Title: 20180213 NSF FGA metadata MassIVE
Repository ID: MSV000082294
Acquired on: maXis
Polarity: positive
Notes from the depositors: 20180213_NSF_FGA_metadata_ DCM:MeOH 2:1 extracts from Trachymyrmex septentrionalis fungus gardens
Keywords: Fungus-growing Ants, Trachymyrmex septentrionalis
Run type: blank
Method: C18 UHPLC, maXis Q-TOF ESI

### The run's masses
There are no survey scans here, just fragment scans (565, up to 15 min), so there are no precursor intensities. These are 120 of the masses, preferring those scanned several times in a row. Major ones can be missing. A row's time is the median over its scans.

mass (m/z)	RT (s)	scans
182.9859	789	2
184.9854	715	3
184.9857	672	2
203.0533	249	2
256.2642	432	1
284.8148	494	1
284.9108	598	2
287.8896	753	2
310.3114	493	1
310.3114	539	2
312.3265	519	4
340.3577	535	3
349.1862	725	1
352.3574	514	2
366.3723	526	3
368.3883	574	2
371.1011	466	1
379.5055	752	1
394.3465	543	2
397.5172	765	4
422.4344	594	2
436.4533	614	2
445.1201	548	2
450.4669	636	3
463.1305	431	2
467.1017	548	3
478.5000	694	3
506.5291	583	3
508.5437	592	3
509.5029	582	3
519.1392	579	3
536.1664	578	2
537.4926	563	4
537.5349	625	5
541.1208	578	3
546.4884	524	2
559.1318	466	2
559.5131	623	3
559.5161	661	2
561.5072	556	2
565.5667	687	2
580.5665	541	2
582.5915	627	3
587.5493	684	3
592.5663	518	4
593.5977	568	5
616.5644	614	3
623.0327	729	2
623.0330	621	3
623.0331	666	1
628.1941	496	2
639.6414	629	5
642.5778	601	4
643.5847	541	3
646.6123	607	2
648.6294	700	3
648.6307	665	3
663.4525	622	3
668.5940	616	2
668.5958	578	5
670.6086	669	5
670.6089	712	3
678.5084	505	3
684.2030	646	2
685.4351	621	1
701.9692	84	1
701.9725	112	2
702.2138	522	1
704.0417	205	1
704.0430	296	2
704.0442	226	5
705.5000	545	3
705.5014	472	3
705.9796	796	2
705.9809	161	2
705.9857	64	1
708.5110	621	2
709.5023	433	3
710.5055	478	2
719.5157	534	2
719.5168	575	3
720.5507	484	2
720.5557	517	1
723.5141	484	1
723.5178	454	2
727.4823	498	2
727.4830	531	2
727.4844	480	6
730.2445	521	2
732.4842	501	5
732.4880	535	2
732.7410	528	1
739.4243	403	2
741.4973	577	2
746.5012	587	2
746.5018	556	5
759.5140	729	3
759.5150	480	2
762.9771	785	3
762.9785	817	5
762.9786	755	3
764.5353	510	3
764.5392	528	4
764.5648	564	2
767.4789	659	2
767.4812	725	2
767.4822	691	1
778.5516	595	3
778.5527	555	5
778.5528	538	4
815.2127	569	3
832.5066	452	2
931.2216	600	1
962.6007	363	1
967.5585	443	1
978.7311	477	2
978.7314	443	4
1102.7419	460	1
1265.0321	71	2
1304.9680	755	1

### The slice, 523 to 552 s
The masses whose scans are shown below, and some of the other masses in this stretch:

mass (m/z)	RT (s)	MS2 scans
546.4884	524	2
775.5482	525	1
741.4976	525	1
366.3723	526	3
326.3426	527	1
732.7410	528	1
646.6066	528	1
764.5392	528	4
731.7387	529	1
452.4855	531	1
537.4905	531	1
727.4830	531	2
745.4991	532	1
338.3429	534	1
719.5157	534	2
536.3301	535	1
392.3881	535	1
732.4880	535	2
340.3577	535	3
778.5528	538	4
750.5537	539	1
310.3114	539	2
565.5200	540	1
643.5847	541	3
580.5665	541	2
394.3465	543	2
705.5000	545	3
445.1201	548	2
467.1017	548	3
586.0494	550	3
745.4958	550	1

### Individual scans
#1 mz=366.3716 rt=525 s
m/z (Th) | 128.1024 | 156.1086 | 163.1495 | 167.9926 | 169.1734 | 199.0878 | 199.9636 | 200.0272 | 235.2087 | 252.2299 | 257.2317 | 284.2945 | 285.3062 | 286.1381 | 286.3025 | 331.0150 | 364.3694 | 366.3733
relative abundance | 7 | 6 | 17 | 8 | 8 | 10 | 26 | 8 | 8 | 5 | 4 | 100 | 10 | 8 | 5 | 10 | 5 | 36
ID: Best ion formula, uncertain: C24H48NO+.
Peak formulas, by exact mass:
- 284.2945 C18H38NO+ (loss of C6H10)
- 252.2299 C16H30NO+

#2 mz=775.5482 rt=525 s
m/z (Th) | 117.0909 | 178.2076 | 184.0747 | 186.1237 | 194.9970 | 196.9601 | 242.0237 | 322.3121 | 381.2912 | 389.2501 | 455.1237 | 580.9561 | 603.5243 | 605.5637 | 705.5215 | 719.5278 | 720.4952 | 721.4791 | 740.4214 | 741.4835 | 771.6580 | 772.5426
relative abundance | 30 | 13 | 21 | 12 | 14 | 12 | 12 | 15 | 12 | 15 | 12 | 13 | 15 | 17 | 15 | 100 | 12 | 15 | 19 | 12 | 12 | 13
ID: Best ion formula, uncertain: C42H80O10P+.

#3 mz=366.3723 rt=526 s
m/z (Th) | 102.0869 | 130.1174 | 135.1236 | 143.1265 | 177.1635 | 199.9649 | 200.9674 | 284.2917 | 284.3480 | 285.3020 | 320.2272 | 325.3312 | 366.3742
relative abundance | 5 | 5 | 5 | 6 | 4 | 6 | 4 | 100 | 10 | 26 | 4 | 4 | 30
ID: Composition C24H48NO+; not identified further. This scan alone may not settle the call. Some main peaks are unassigned, so the spectrum may be mixed.

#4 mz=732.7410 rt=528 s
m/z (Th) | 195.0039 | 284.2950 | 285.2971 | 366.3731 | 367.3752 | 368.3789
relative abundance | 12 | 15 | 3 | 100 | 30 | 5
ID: Best ion formula, uncertain: C48H95N2O2+. The selected precursor is its M+1 isotope peak.

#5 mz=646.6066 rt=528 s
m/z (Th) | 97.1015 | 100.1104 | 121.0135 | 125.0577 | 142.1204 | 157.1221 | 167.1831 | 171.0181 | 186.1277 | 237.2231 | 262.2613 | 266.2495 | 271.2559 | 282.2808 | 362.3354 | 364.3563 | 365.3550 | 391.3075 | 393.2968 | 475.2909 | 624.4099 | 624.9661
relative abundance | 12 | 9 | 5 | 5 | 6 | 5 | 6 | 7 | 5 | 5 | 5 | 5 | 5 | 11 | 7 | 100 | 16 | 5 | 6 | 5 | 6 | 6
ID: By mass alone: 97.1015 C7H13+. Formula candidates: C42H80NO3+, score 0.09.

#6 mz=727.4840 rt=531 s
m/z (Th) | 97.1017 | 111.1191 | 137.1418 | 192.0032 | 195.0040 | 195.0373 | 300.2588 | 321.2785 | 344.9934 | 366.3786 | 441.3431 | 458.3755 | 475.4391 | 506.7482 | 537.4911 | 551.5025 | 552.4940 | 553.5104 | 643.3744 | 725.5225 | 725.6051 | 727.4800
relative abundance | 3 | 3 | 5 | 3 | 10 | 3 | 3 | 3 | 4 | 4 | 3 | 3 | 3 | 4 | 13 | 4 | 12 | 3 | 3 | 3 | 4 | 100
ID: Best ion formula, uncertain: C38H73NaO9P+. This ion alone may not settle the call.

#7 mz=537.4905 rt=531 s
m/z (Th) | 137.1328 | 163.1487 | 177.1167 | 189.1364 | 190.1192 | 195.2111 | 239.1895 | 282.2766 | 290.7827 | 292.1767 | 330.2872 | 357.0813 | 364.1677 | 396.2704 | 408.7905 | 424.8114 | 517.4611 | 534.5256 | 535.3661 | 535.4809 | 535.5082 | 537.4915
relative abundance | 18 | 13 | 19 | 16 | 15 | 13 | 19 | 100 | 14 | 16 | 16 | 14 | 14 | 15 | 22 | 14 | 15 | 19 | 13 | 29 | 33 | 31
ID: By mass alone: 163.1487 C12H19+, 137.1328 C10H17+.

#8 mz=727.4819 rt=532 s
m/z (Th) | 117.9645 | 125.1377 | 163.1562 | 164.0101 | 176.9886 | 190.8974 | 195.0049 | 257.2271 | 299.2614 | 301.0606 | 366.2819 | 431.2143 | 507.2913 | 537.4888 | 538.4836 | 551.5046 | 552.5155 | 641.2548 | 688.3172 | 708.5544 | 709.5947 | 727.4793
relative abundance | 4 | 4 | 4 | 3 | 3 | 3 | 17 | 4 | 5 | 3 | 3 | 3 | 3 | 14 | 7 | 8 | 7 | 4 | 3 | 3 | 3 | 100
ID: By mass alone: 163.1562 C6H19N4O+.

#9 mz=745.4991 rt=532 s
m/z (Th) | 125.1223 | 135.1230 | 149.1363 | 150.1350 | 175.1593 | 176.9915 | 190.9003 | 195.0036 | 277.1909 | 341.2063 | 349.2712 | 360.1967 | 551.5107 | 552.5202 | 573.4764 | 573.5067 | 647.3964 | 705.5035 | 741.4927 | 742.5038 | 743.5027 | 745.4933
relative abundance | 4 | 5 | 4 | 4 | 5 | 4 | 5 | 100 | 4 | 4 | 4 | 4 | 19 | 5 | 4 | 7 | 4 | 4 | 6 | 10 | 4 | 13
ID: C38H75NaO10P+; most likely C38H75O10P as [M+Na]+. No structure assigned.
Peak formulas, by exact mass:
- 745.4933 C38H75NaO10P+ precursor
- 573.5067 C34H69O6+

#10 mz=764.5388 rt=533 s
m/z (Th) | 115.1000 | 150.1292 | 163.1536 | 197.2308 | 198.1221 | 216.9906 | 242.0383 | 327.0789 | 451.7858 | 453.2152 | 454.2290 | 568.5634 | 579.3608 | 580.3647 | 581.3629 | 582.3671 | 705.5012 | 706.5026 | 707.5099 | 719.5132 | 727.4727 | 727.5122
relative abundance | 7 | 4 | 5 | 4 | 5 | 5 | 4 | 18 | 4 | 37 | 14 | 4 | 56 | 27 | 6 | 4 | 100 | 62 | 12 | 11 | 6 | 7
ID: Losses from the precursor: CH3NO to 719.5132. By mass alone: 163.1536 C6H19N4O+.

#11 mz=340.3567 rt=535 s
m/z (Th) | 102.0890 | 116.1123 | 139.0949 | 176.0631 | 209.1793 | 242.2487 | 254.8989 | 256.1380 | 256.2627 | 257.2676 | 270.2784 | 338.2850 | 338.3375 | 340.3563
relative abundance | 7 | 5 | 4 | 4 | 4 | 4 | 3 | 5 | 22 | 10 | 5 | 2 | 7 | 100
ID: C22H46NO+; most likely C22H45NO as [M+H]+. No structure assigned.

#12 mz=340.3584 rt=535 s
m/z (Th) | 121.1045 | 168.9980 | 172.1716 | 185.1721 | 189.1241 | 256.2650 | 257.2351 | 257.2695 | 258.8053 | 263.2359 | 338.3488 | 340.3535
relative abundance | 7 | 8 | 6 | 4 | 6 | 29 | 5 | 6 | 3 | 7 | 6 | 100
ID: Best ion formula, uncertain: C22H46NO+.

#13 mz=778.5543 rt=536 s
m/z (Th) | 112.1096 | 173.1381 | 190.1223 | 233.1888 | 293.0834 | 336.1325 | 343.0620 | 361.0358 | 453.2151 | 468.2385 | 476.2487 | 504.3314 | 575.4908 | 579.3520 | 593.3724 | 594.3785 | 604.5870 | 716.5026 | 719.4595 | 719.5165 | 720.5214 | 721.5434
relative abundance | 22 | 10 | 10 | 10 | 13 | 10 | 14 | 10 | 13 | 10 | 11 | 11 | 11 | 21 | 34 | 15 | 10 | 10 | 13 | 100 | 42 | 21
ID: By mass alone: 173.1381 C7H17N4O+.

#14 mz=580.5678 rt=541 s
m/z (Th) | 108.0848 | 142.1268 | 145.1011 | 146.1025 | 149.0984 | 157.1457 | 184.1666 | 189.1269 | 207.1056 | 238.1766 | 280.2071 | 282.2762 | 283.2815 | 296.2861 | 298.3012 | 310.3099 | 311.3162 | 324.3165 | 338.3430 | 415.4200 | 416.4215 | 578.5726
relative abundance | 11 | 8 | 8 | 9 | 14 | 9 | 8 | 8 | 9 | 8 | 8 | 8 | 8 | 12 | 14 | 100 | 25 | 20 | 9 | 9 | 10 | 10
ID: Best ion formula, uncertain: C37H74NO3+. This scan alone may not settle the call.

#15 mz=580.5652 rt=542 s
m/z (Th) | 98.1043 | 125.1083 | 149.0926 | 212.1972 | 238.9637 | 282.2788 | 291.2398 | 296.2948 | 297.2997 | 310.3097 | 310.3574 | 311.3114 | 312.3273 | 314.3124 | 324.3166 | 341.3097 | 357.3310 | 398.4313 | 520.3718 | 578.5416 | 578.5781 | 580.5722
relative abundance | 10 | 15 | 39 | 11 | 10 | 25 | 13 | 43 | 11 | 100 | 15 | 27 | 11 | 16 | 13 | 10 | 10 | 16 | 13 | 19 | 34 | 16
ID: Best ion formula, uncertain: C37H74NO3+.

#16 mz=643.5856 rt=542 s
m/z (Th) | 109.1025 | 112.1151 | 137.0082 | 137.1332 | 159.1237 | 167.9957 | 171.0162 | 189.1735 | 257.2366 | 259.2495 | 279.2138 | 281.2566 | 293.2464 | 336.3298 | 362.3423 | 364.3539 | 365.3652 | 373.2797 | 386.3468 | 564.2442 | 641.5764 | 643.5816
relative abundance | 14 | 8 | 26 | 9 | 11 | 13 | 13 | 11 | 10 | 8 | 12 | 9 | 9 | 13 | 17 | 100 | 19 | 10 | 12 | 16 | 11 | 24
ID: By mass alone: 137.1332 C10H17+.

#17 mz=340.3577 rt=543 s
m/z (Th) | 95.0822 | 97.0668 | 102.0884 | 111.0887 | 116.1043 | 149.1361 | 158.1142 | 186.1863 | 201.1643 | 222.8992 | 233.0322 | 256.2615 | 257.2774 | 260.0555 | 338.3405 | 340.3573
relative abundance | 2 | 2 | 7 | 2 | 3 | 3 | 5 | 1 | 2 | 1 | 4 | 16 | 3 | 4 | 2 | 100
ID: C22H46NO+; most likely C22H45NO as [M+H]+. No structure assigned.

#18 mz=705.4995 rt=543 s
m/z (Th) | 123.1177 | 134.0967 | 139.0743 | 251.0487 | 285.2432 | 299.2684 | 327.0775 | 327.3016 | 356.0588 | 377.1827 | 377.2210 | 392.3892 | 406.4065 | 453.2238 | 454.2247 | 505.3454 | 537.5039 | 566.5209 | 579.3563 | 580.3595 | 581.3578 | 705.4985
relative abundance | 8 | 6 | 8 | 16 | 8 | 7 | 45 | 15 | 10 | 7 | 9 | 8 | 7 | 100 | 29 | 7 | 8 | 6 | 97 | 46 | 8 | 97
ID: Best ion formula, uncertain: C45H70O4P+.

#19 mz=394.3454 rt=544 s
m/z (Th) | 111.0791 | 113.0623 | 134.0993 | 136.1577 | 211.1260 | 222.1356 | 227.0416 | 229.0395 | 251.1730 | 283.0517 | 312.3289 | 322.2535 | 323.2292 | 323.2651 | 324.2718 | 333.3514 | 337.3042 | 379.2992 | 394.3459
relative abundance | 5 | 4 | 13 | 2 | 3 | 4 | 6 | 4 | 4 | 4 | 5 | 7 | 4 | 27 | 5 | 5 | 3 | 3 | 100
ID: Composition C28H44N+; not identified further. This scan alone may not settle the call.

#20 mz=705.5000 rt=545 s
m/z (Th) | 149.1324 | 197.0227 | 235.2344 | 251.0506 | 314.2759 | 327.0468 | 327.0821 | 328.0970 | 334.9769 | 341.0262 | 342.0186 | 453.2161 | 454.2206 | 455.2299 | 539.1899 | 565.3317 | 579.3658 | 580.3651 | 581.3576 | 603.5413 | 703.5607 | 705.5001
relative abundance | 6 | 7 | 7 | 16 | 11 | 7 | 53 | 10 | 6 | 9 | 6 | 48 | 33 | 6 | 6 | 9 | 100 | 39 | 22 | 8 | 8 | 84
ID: Best ion formula, uncertain: C45H70O4P+.

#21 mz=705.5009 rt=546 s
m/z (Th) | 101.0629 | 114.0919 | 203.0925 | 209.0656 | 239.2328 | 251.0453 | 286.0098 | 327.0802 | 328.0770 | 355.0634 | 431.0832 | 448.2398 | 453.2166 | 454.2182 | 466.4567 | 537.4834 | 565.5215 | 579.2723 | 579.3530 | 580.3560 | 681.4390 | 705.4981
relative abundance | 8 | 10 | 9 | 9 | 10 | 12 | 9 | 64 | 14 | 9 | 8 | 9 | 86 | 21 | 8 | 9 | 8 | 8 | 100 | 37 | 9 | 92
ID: By mass alone: 114.0919 C6H12NO+.

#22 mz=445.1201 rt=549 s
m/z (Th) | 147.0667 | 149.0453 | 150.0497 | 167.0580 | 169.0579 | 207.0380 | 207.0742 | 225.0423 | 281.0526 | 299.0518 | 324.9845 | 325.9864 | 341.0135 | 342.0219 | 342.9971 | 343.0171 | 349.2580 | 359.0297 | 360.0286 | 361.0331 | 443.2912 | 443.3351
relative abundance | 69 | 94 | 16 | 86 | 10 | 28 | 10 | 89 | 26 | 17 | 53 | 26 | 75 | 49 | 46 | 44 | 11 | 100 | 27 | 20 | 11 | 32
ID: Reads as siloxane background ion.

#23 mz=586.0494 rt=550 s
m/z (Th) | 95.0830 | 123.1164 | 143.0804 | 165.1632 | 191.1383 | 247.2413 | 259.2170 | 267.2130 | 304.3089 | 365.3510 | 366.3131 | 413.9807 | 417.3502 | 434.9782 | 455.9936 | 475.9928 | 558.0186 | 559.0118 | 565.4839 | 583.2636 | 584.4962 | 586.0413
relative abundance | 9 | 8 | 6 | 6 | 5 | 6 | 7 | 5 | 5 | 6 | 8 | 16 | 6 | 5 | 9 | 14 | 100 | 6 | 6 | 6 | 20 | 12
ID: Losses from the precursor: C2H4 to 558.0186. By mass alone: 165.1632 C12H21+, 123.1164 C9H15+.

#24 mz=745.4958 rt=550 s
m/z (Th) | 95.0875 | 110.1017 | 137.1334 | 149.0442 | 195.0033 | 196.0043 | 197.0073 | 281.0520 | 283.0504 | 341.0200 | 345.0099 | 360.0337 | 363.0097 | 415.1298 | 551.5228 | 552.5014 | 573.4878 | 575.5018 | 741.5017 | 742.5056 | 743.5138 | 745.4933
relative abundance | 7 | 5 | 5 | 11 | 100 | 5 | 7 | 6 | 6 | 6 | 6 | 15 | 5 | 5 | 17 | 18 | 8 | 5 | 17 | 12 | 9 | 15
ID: C38H75NaO10P+; most likely C38H75O10P as [M+Na]+. No structure assigned.
Peak formulas, by exact mass:
- 745.4933 C38H75NaO10P+ precursor
- 149.0442 C5H9O5+
- 137.1334 C10H17+

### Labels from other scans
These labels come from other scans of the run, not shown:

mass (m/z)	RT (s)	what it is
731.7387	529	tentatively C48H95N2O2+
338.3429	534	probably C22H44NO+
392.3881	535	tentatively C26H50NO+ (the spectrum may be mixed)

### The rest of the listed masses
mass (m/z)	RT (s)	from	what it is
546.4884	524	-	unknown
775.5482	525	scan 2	tentatively C42H80O10P+
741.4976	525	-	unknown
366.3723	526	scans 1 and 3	tentatively C24H48NO+
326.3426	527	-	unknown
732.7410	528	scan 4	perhaps an isotope peak of C48H95N2O2+
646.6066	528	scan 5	unknown
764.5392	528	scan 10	unknown
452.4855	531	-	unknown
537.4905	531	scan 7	unknown
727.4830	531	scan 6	tentatively C38H73NaO9P+
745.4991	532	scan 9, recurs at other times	probably C38H75O10P [M+Na]+ (perhaps background, or a peak's tail)
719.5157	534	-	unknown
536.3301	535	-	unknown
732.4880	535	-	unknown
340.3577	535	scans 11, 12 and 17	probably C22H45NO [M+H]+
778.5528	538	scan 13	unknown
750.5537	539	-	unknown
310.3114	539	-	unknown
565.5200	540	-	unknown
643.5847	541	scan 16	unknown
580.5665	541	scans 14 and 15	tentatively C37H74NO3+
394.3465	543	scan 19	probably C28H44N+
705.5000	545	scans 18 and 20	tentatively C45H70O4P+
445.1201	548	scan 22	probably a siloxane background ion
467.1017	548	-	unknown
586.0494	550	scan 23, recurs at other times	unknown (perhaps background, or a peak's tail)
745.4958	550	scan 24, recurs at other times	probably C38H75O10P [M+Na]+ (perhaps background, or a peak's tail)